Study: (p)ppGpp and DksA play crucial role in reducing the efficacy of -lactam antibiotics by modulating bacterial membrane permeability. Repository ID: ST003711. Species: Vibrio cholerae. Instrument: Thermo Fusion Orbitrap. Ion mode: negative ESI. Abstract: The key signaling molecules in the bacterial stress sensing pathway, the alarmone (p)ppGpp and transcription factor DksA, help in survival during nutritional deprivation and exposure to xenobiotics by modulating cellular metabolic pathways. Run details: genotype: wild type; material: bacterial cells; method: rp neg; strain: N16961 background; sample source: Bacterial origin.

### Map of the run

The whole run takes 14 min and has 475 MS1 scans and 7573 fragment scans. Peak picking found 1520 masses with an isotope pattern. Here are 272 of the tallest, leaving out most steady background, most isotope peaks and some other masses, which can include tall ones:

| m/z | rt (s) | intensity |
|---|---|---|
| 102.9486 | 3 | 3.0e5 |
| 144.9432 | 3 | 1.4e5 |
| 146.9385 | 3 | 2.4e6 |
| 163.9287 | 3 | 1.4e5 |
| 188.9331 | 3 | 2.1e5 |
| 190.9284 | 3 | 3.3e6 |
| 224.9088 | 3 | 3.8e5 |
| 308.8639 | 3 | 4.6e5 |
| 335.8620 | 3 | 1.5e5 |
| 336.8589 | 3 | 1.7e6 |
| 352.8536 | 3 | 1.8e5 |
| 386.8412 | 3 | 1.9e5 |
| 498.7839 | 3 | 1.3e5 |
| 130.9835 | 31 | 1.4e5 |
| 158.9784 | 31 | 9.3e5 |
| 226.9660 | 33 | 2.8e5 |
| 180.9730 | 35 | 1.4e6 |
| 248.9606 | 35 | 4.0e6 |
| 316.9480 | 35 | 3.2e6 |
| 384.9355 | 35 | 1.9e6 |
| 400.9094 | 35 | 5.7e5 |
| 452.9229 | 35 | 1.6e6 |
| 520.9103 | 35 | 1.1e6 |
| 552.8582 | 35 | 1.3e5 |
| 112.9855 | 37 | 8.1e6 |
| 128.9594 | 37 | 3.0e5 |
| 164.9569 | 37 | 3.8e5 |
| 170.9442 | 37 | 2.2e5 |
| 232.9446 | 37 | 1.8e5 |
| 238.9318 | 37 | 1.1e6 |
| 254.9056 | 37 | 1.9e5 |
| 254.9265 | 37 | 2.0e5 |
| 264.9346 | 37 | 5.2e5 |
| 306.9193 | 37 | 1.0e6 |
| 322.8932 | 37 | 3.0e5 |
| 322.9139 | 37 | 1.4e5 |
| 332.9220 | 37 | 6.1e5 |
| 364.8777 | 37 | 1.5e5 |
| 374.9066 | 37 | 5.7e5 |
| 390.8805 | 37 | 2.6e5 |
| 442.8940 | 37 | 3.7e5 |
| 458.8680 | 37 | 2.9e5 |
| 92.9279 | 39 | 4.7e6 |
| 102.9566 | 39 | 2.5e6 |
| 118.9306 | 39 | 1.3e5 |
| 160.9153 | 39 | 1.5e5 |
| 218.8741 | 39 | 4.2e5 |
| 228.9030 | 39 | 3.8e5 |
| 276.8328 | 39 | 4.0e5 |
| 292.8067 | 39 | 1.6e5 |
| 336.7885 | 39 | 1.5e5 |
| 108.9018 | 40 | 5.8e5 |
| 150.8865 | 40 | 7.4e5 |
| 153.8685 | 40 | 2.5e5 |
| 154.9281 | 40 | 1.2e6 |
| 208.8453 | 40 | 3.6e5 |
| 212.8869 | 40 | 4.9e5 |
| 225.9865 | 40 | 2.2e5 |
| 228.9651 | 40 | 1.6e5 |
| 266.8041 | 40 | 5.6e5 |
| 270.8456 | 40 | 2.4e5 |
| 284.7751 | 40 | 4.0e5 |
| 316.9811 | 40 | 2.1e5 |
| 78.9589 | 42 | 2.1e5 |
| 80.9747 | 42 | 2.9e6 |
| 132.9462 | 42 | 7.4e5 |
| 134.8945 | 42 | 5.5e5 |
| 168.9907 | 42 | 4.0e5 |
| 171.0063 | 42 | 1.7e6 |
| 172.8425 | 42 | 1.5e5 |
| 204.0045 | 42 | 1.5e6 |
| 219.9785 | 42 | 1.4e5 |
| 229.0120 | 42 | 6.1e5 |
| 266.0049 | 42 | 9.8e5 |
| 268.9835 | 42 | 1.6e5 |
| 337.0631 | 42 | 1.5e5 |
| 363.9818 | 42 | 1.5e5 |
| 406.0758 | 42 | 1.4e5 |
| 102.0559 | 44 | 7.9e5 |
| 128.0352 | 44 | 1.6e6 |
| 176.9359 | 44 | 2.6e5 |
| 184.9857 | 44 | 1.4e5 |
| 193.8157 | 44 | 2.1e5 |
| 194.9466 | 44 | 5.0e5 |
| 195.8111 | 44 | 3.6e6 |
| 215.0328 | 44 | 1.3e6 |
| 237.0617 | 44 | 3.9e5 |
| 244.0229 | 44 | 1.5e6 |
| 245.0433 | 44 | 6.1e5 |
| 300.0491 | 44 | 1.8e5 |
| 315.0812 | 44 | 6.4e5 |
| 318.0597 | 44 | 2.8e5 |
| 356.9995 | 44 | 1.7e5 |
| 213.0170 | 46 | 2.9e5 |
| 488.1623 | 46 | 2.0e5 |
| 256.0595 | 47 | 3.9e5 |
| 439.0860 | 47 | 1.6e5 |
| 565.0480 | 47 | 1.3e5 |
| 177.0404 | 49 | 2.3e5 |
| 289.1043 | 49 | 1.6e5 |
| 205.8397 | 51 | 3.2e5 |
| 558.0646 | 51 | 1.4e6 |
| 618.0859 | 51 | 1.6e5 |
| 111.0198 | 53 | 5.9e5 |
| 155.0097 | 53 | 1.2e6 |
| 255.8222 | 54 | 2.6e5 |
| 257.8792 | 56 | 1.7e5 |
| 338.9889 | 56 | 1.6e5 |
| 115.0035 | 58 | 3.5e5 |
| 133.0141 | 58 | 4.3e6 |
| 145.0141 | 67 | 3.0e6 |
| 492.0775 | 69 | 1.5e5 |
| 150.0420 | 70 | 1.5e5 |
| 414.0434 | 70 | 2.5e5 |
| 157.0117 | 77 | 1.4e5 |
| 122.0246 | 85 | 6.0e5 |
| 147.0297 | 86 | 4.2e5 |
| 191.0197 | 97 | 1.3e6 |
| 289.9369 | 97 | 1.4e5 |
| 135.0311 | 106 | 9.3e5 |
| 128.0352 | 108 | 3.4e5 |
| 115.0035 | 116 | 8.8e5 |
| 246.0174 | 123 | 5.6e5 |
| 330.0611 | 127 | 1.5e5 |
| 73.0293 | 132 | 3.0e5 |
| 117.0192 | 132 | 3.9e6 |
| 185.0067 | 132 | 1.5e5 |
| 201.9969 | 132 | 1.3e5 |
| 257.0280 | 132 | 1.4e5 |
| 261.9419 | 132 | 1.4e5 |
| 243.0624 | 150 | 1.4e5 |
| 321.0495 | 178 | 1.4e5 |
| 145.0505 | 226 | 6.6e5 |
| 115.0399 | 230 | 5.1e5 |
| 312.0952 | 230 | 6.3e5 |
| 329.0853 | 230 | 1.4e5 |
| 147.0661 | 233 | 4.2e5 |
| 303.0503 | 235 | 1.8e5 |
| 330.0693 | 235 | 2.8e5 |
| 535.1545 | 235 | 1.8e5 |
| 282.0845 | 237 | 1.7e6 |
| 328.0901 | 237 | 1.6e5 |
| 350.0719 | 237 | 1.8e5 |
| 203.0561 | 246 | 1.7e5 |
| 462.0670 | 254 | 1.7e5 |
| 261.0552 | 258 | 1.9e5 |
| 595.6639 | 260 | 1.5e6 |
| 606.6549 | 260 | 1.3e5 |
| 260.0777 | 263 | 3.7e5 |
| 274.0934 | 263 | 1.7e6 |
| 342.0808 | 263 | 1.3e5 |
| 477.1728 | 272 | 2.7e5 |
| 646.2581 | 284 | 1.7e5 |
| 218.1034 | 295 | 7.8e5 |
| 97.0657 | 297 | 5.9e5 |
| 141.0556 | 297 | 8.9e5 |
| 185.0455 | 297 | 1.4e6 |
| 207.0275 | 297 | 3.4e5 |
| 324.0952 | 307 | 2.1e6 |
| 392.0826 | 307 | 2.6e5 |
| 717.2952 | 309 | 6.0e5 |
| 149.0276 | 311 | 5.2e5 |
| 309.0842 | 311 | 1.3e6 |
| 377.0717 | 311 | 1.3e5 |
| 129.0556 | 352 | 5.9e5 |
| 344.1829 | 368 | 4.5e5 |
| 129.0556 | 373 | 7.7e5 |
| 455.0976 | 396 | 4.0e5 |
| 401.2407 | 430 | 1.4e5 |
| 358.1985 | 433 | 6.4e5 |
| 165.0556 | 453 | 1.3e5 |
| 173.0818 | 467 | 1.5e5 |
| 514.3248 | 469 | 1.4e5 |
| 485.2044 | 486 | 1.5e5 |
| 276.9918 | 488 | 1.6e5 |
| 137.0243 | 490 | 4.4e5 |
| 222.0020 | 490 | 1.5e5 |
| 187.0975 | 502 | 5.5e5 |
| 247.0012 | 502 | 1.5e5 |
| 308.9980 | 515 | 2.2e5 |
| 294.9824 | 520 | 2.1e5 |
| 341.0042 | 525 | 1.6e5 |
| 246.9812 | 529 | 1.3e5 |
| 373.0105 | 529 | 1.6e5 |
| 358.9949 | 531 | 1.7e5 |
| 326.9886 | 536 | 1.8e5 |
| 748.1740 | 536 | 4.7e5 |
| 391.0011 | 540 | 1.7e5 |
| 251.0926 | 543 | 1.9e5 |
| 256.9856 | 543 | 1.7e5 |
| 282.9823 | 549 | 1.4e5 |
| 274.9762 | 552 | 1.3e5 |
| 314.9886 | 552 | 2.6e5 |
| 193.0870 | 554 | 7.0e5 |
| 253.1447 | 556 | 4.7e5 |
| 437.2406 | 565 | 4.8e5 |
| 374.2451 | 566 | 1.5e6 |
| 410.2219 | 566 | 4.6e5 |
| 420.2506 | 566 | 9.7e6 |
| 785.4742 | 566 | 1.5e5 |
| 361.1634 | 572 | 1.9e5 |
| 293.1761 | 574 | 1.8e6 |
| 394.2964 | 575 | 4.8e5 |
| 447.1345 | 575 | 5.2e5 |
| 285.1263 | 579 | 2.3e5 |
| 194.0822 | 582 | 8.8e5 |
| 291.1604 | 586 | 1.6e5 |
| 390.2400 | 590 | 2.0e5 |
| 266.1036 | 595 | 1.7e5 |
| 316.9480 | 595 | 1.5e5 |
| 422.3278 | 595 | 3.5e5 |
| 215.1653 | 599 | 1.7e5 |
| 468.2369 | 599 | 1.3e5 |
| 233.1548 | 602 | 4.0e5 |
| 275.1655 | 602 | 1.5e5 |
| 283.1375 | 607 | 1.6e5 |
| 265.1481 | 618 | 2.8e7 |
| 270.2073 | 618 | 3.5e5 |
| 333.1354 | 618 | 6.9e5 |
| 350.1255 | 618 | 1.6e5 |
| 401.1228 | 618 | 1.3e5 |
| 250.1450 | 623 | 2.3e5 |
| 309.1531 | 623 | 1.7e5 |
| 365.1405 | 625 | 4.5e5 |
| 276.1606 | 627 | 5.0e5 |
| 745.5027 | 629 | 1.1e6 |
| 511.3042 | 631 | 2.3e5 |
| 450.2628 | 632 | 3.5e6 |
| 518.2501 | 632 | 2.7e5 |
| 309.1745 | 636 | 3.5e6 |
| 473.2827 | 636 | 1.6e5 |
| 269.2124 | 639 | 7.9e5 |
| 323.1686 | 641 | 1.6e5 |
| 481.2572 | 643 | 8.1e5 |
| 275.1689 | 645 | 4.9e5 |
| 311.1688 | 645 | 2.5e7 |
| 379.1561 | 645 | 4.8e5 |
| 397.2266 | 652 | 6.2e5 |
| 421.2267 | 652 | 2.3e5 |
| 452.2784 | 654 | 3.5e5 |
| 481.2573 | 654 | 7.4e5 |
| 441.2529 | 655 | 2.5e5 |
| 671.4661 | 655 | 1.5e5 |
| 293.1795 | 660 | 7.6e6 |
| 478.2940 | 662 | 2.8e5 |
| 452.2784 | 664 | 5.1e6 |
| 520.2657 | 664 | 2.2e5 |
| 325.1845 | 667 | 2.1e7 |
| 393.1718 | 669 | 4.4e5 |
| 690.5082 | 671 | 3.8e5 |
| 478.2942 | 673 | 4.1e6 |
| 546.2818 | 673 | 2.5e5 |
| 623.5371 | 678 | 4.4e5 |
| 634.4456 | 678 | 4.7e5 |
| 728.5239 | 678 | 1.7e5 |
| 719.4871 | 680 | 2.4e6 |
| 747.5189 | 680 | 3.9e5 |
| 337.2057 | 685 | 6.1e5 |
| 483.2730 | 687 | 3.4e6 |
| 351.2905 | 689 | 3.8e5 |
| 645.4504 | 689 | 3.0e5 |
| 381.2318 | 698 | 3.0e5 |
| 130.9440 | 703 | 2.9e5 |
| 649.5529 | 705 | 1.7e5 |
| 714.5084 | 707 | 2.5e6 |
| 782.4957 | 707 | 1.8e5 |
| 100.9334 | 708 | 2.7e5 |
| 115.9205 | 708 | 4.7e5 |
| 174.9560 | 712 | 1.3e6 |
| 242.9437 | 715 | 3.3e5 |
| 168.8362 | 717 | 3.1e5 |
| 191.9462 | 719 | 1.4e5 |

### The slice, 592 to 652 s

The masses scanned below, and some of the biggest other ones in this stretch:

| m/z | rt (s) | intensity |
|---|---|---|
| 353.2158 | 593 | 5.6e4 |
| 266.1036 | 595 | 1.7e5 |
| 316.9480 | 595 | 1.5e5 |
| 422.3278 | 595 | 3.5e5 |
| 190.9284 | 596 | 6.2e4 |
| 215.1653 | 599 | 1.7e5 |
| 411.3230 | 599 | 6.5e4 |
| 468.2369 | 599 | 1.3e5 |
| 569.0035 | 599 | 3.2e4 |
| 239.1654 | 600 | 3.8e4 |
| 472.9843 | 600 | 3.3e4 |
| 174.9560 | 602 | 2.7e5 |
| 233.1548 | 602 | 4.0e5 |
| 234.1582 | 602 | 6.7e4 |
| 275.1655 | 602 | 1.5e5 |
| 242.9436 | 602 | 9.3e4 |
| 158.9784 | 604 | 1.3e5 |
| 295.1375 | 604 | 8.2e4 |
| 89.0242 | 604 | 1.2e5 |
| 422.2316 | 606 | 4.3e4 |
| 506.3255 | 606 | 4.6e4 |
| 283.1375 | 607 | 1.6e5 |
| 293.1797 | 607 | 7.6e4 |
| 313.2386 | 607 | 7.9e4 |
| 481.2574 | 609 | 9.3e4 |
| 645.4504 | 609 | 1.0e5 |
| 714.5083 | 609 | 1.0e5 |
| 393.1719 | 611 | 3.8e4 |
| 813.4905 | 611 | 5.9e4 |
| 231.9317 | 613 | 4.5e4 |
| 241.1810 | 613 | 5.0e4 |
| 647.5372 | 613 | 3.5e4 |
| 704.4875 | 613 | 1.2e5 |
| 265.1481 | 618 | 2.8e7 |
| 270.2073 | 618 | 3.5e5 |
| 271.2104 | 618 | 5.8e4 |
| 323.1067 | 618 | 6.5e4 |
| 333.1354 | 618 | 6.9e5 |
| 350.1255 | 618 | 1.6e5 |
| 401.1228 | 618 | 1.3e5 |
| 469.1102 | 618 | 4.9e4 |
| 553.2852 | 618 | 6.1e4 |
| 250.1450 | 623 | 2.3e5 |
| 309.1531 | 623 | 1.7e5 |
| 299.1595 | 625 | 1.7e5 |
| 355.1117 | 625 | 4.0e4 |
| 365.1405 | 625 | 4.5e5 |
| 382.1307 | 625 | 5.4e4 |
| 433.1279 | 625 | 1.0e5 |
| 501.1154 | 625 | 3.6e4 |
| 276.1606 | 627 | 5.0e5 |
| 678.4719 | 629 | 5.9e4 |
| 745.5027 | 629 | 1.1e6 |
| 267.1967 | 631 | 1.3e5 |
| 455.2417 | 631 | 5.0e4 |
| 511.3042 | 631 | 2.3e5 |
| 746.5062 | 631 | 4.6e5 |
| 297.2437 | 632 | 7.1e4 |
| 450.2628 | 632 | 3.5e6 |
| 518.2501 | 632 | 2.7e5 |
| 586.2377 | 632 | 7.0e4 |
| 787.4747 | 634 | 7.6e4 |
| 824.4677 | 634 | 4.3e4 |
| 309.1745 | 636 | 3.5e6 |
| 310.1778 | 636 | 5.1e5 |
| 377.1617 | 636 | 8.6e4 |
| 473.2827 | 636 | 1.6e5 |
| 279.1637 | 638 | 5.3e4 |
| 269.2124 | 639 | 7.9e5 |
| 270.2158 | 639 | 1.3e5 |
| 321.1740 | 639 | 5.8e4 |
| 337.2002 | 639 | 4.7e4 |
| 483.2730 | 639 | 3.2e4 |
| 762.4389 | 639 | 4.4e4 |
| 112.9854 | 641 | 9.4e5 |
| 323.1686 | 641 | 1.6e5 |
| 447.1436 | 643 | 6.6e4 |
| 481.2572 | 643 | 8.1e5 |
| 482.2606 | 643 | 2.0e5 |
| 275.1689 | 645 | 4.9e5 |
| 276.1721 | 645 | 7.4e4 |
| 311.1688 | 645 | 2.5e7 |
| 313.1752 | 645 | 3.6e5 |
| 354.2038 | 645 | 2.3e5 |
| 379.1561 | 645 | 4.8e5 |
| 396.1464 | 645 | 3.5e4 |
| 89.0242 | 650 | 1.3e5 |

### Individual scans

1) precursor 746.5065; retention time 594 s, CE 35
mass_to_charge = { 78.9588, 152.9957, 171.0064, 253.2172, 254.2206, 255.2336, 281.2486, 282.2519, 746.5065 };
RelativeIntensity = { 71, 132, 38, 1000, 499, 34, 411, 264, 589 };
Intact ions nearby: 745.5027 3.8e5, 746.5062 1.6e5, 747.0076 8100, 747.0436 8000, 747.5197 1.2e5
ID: Ion formula probably C40H74O10P-.

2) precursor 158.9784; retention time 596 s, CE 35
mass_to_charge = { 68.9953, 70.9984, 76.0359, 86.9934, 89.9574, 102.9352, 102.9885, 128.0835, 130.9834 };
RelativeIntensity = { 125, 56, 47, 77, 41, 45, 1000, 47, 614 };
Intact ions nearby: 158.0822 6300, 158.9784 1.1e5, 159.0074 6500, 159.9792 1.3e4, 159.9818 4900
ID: Reads as magnesium adduct ion (MgC3H3O6-). This scan alone may not settle the call. (p = 0.84)

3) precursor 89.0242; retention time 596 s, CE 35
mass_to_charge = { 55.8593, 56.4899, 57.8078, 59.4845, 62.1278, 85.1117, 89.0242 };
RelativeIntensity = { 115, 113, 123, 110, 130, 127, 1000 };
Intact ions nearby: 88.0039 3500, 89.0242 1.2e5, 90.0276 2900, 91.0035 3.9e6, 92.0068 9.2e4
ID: Ion formula probably C3H5O3-. Possibly formed in the source.

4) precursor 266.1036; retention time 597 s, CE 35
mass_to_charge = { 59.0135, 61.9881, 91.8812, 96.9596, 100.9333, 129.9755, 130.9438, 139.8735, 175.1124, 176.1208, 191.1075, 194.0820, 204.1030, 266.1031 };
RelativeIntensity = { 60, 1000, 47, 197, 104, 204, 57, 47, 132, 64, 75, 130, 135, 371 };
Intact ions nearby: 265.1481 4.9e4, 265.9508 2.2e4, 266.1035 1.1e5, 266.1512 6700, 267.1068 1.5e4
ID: Ion formula probably C13H16NO5-. (p = 0.81).
Fragment ions:
  59.0135 C2H3O2-
  175.1124 C12H15O- loss of CHNO4
  191.1075 C12H15O2- loss of CHNO3
  194.0820 C10H12NO3- loss of C3H4O2
  204.1030 C12H14NO2- loss of CH2O3
  266.1031 precursor

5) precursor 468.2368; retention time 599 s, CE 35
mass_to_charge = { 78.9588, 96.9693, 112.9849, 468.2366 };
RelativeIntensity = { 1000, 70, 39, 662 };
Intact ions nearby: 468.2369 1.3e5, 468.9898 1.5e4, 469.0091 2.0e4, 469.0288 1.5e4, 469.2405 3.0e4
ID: Likely the lipid LPE 14:1 (C19H38NO7P, [M+HCOO]-). Another ion of the same compound would help confirm this. (p = 0.74).
Fragment ions:
  78.9588 O3P-
  96.9693 H2O4P-
  468.2366 precursor

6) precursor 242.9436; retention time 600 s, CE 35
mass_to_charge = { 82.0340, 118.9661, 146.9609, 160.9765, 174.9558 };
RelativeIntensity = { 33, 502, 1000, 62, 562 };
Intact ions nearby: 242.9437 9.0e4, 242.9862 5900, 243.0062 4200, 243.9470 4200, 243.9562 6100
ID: Likely inorganic or metal-containing ion. (p = 0.80)

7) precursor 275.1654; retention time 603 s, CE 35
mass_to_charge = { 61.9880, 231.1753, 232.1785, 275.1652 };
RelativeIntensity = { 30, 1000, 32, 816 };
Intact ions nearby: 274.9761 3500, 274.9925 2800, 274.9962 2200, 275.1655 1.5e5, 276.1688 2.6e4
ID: Ion C17H23O3-, likely [M-H]- of C17H24O3; structure open. (p = 0.85).
Structure candidates for C17H24O3 [M-H]-, most likely first:
  0.13 3,5-Di-tert-butyl-4-hydroxycinnamic acid, (E)-, CC(C)(C)c1cc(C=CC(=O)O)cc(C(C)(C)C)c1O
  0.87 none of these
Fragment ions:
  231.1753 C16H23O- loss of CO2
  275.1652 precursor

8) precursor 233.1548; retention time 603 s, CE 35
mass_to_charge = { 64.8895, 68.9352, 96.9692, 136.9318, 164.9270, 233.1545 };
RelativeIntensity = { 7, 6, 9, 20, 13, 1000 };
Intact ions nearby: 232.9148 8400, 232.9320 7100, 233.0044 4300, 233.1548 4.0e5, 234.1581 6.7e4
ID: Ion formula probably C15H21O2-.

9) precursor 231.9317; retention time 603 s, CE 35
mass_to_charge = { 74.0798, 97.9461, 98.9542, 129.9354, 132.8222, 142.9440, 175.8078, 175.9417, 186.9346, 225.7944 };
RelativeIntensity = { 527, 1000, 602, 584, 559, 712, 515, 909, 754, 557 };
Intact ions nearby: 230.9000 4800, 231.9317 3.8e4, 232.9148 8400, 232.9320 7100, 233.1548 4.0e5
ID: Likely inorganic or metal-containing ion. (p = 0.65)

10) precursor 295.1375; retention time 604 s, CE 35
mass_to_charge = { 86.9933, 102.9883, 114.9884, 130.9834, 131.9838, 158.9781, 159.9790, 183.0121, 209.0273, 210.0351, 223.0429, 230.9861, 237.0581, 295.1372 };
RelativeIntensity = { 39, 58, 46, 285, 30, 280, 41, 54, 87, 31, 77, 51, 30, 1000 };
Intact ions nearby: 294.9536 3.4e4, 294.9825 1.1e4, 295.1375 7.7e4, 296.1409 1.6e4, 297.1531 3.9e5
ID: Ion C16H23O3S-, likely [M-H]- of C16H24O3S; structure open.

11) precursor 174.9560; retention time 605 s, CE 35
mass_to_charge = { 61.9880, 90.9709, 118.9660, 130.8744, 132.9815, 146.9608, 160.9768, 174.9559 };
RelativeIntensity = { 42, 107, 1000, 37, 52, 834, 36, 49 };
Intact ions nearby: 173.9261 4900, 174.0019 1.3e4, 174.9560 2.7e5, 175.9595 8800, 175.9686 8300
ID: Reads as calcium adduct ion (CaC3H3O6-). (p = 0.89)

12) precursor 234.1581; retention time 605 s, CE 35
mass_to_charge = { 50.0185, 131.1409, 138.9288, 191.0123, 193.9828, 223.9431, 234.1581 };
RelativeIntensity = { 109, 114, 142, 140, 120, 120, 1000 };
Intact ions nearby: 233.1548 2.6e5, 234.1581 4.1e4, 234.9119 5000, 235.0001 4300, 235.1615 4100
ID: Ion formula probably C15H21O2-. What was isolated is the M+1 isotope of that ion.

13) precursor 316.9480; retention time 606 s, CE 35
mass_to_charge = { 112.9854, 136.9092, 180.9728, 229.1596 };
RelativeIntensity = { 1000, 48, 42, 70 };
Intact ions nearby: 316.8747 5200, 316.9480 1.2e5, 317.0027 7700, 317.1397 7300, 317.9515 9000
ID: Likely inorganic or metal-containing ion. (p = 0.80)

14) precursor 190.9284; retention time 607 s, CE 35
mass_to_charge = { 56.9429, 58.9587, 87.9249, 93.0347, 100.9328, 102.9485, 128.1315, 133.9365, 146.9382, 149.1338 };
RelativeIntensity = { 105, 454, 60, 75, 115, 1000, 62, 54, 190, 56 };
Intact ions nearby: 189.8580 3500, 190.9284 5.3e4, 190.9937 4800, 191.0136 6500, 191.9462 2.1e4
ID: Likely inorganic or metal-containing ion. (p = 0.80)

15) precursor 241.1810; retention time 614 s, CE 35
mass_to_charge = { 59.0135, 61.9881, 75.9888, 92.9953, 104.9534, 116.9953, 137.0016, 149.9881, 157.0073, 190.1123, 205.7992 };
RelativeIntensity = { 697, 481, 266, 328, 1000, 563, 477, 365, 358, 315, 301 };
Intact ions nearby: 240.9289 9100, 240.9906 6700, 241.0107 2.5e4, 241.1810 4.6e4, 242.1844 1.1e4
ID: The ion is C14H25O3-. This scan alone may not settle the call. Much of the strong signal is not assigned to this ion.

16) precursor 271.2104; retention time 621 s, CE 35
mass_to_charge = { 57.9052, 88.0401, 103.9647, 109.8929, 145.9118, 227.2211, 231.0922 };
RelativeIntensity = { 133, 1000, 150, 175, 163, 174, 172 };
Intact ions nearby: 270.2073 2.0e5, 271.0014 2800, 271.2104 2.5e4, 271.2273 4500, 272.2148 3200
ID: Ion C15H28NO3-, likely [M-H]- of C15H29NO3; structure open. What was isolated is the M+1 isotope of that ion. (p = 0.73)

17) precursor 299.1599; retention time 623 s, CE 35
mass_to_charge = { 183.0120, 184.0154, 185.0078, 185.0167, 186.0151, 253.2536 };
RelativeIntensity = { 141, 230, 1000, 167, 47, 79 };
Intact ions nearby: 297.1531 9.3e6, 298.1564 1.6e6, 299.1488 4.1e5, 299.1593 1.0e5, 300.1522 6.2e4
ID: Ion formula probably C16H25O3S-. What was isolated is the M+2 isotope of that ion. The spectrum may be mixed.

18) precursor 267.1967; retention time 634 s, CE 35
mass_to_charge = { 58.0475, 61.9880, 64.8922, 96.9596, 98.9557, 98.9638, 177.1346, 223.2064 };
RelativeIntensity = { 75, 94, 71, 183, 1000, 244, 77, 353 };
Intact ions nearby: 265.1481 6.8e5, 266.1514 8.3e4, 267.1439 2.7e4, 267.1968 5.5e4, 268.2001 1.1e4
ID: Ion formula probably C16H27O3-. This scan alone may not settle the call. Much of the strong signal is not assigned to this ion.

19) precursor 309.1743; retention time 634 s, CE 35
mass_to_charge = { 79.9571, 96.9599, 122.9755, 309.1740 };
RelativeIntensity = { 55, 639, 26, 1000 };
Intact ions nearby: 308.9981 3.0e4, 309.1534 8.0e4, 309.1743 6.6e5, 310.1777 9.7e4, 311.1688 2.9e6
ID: Likely C12-ae1s (tentative), CCCCCCCCCCCCOCCOS(=O)(=O)O or a close isomer (C14H30O5S, [M-H]-). (p = 0.81). Likely class: Organic sulfuric acids and derivatives.
Fragment ions:
  96.9599 HO4S-
  122.9755 C2H3O4S-
  309.1740 precursor

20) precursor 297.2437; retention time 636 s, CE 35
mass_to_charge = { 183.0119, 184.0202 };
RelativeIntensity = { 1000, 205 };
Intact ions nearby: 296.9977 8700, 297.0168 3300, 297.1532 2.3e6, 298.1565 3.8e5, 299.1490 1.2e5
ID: Ion C18H33O3-, likely [M-H]- of C18H34O3; structure open. The spectrum may be mixed.

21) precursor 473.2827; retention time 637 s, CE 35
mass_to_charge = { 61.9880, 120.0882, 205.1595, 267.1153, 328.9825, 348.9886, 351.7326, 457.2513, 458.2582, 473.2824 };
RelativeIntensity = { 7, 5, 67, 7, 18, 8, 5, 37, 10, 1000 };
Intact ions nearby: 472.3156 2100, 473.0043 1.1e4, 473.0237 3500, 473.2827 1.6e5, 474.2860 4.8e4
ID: The ion is C28H42O4P-. This scan alone may not settle the call. (p = 0.97).
Fragment ions:
  205.1595 C14H21O-
  267.1153 C14H20O3P-
  457.2513 C27H38O4P- loss of CH4
  458.2582 C27H39O4P-•
  473.2824 precursor

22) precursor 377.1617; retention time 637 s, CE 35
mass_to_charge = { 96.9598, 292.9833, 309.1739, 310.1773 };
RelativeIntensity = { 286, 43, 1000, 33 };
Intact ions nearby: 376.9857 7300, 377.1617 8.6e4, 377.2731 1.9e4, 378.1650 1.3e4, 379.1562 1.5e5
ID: Elutes with scan 19, and the two masses fit one molecule, C14H30O5S, as [M-H]- there and [M-H+HCOONa]- here. Likely C12-ae1s (tentative), CCCCCCCCCCCCOCCOS(=O)(=O)O or a close isomer (C14H30O5S, [M-H+HCOONa]-). (p = 0.76). Likely class: Organic sulfuric acids and derivatives. Another ion of the same compound would help confirm this.
Fragment ions:
  96.9598 HO4S-
  309.1739 C14H29O5S- loss of CHNaO2

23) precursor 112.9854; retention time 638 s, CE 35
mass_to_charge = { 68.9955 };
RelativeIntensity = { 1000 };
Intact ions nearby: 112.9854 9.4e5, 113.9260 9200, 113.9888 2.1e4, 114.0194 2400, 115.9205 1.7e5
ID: Likely Trifluoroacetic acid, O=C(O)C(F)(F)F (C2HF3O2, [M-H]-). (p = 0.81). Likely class: Carboxylic acids and derivatives.
Structure candidates for C2HF3O2 [M-H]-, most likely first:
  0.81 Trifluoroacetic acid, O=C(O)C(F)(F)F
  0.19 none of these
Fragment ions:
  68.9955 CF3- loss of CO2

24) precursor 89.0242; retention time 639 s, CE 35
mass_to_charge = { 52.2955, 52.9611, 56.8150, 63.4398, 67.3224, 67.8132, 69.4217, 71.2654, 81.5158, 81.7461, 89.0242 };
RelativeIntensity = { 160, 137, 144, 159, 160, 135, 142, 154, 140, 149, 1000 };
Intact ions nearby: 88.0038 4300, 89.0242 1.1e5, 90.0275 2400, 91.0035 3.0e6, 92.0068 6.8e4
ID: Ion formula probably C3H5O3-. Possibly formed in the source. Much of the strong signal is not assigned to this ion.

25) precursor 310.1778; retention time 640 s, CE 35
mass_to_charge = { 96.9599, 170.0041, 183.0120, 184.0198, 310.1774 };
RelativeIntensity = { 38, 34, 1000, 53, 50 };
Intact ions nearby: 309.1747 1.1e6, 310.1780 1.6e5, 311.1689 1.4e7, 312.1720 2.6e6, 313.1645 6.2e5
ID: The ion is C14H29O5S-. What was isolated is the M+1 isotope of that ion.

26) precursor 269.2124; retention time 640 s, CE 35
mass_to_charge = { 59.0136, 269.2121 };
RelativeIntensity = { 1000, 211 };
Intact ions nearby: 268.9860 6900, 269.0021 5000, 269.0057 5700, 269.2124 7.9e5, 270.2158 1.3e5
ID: Ion C16H29O3-, likely [M-H]- of C16H30O3; structure open. (p = 0.72).
Fragment ions:
  59.0136 C2H3O2-
  269.2121 precursor

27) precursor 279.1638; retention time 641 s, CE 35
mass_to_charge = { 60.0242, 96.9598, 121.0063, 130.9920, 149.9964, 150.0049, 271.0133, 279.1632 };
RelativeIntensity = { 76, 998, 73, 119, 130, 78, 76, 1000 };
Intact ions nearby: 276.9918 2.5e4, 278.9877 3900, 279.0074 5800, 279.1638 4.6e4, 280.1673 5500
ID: Ion formula probably C13H27O4S-. This scan alone may not settle the call. (p = 0.77).
Fragment ions:
  96.9598 HO4S-
  279.1632 precursor

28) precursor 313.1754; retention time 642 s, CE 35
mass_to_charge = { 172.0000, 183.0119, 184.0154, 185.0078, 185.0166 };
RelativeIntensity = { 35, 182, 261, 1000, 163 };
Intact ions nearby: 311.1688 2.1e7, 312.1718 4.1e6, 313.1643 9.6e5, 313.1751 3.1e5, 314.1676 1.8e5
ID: Ion formula probably C17H27O3S-. What was isolated is the M+2 isotope of that ion. The spectrum may be mixed.

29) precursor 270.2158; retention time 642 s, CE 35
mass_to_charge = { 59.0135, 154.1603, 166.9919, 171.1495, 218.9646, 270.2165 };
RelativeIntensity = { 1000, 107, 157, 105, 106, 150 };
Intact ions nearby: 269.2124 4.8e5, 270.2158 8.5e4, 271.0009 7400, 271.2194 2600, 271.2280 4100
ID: The ion is C16H29O3-. What was isolated is the M+1 isotope of that ion. (p = 0.92)

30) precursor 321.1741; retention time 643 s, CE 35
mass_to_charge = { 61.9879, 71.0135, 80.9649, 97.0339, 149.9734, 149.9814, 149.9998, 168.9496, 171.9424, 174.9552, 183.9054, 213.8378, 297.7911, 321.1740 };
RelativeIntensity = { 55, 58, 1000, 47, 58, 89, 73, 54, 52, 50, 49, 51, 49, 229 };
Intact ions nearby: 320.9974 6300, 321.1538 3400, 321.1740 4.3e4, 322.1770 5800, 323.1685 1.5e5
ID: The ion is C15H29O5S-. This scan alone may not settle the call. (p = 0.92).
Fragment ions:
  71.0135 C3H3O2-
  80.9649 HO3S-
  321.1740 precursor

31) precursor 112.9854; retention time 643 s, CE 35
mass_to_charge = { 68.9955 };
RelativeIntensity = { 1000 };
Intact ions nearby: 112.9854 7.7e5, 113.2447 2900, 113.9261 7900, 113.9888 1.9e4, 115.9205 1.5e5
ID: Likely Trifluoroacetic acid, O=C(O)C(F)(F)F (C2HF3O2, [M-H]-). (p = 0.81). Likely class: Carboxylic acids and derivatives.
Structure candidates for C2HF3O2 [M-H]-, most likely first:
  0.81 Trifluoroacetic acid, O=C(O)C(F)(F)F
  0.19 none of these
Fragment ions:
  68.9955 CF3- loss of CO2

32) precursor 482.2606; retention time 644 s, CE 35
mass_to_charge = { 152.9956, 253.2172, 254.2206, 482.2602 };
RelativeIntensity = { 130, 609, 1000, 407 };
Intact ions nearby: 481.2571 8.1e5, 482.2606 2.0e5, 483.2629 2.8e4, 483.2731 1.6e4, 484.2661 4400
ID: The ion is C22H42O9P-. What was isolated is the M+1 isotope of that ion.

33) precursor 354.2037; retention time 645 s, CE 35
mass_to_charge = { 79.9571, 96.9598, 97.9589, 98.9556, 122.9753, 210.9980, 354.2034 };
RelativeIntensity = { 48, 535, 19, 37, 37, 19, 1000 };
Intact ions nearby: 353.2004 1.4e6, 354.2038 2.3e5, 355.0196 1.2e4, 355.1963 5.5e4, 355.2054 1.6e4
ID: Ion C16H33O6S-, likely [M-H]- of C16H34O6S; structure open. (p = 0.93) Likely class: Organic sulfuric acids and derivatives. What was isolated is the M+1 isotope of that ion.

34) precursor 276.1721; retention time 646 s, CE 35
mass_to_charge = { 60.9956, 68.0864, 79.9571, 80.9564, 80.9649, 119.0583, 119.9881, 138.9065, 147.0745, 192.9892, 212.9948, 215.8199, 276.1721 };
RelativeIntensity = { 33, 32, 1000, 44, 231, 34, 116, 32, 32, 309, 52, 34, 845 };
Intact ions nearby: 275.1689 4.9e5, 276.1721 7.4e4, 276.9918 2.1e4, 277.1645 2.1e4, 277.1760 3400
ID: Tentatively tetradec-1-ene-1-sulfonic acid, CCCCCCCCCCCCC=CS(=O)(=O)O or a related isomer (C14H28O3S, [M-H]-). (p = 0.51) Likely class: Organic sulfonic acids and derivatives. What was isolated is the M+1 isotope of that ion.

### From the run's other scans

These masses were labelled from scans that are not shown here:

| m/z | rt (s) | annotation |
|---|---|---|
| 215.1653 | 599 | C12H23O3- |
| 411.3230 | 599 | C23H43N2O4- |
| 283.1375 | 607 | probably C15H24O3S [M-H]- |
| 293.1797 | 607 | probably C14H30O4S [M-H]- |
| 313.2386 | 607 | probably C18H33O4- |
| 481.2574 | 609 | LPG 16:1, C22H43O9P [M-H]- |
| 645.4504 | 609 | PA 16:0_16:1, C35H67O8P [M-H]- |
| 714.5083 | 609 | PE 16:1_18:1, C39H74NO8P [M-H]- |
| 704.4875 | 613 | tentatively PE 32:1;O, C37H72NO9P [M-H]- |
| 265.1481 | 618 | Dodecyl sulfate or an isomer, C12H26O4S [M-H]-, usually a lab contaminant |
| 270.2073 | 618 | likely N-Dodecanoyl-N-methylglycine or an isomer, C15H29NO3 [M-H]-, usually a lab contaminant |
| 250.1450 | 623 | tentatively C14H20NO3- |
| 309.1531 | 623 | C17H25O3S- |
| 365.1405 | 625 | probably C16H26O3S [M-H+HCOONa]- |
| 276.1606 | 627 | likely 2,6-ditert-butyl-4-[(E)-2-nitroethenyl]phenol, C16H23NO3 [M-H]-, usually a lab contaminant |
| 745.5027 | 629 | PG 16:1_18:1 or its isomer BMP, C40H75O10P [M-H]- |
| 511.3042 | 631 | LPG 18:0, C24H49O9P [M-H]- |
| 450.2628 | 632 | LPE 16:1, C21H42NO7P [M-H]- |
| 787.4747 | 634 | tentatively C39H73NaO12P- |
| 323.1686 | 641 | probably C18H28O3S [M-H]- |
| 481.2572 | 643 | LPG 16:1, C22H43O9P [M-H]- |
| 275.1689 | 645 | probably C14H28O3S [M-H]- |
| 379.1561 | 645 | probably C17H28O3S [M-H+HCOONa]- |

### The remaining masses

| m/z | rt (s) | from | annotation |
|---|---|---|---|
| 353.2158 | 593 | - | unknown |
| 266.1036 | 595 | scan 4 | tentatively C13H16NO5- |
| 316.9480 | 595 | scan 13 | probably an inorganic or metal-containing ion |
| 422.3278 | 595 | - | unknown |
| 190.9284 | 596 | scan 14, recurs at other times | probably an inorganic or metal-containing ion (perhaps background, or a peak's tail) |
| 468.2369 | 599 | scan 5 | likely LPE 14:1, C19H38NO7P [M+HCOO]- |
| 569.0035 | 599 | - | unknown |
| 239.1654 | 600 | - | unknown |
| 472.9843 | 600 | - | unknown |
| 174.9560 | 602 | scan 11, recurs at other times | probably a calcium adduct ion (perhaps background, or a peak's tail) |
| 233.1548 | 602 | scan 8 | tentatively C15H21O2- |
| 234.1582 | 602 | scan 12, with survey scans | probably an isotope peak of 233.1548 |
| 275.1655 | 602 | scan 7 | probably C17H24O3 [M-H]- |
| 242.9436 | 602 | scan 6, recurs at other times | probably an inorganic or metal-containing ion (perhaps background, or a peak's tail) |
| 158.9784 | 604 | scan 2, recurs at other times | probably a magnesium adduct ion (perhaps background, or a peak's tail) |
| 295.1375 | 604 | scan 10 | probably C16H24O3S [M-H]- |
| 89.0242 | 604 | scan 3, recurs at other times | tentatively C3H5O3- (perhaps background, or a peak's tail) |
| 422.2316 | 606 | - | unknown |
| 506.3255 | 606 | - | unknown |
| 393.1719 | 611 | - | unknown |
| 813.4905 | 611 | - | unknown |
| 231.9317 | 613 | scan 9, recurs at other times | probably an inorganic or metal-containing ion (perhaps background, or a peak's tail) |
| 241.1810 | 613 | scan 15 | probably C14H25O3- (the spectrum may be mixed) |
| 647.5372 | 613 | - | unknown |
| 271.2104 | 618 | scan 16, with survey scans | probably an isotope peak of 270.2073 |
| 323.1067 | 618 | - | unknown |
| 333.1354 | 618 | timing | probably [M-H+HCOONa]- of the molecule that gives 265.1481 (Dodecyl sulfate or an isomer), usually a lab contaminant |
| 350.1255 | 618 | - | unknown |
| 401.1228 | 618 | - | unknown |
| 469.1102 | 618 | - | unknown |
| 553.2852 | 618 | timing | probably [2M+Na-2H]- of the molecule that gives 265.1481 (Dodecyl sulfate or an isomer), usually a lab contaminant |
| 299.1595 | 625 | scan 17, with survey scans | probably an isotope peak of 297.1531 |
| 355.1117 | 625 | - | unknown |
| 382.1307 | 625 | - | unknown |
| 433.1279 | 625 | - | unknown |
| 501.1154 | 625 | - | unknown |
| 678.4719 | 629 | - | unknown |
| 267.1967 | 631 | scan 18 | tentatively C16H27O3- (the spectrum may be mixed) |
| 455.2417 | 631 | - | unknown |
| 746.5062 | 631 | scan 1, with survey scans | probably an isotope peak of 745.5027 |
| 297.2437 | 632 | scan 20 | probably C18H34O3 [M-H]- (the spectrum may be mixed) |
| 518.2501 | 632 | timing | probably [M-H+HCOONa]- of the molecule that gives 450.2628 (LPE 16:1) |
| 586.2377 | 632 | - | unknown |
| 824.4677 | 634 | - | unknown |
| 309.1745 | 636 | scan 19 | likely C12-ae1s (tentative) or an isomer, C14H30O5S [M-H]-, usually a lab contaminant |
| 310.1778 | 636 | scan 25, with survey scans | probably an isotope peak of 309.1745 |
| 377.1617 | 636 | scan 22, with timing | probably [M-H+HCOONa]- of the molecule that gives 309.1745 (likely C12-ae1s (tentative) or an isomer), usually a lab contaminant |
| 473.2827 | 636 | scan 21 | probably C28H42O4P- |
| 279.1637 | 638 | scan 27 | tentatively C13H27O4S- |
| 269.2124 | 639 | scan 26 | probably C16H30O3 [M-H]- |
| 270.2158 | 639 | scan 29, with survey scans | probably an isotope peak of 269.2124 |
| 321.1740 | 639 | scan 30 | probably C15H29O5S- |
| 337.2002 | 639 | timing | probably [M-H+HCOONa]- of the molecule that gives 269.2124 (C16H30O3) |
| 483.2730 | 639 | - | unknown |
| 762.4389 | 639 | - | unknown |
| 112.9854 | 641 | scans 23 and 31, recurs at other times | likely Trifluoroacetic acid, C2HF3O2 [M-H]-, usually a lab contaminant (perhaps background, or a peak's tail) |
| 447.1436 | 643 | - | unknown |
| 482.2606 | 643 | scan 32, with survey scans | probably an isotope peak of 481.2572 |
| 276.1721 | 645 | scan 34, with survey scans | probably an isotope peak of 275.1689 |
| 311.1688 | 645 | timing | probably [M-H]- of the molecule that gives 379.1561 (C17H28O3S) |
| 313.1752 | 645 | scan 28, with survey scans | probably an isotope peak of 311.1688 |
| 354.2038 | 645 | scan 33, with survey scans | probably an isotope peak of 353.2004 |
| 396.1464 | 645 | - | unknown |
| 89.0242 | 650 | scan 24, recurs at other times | tentatively C3H5O3- (the spectrum may be mixed) (perhaps background, or a peak's tail) |

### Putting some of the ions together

- At 618 s, 3 masses probably come from one molecule, Dodecyl sulfate or an isomer (C12H26O4S), usually a lab contaminant: 265.1481 [M-H]-, 333.1354 [M-H+HCOONa]- and 553.2852 [2M+Na-2H]-.
- At 632 s, 2 masses probably come from one molecule, LPE 16:1 (C21H42NO7P): 450.2628 [M-H]- and 518.2501 [M-H+HCOONa]-.
- At 636 s, 2 masses probably come from one molecule, likely C12-ae1s (tentative) or an isomer (C14H30O5S), usually a lab contaminant: 309.1745 [M-H]- and 377.1617 [M-H+HCOONa]-.
- At 639 s, 2 masses probably come from one molecule, C16H30O3: 269.2124 [M-H]- and 337.2002 [M-H+HCOONa]-.
- At 645 s, 2 masses probably come from one molecule, C17H28O3S: 379.1561 [M-H+HCOONa]- and 311.1688 [M-H]-.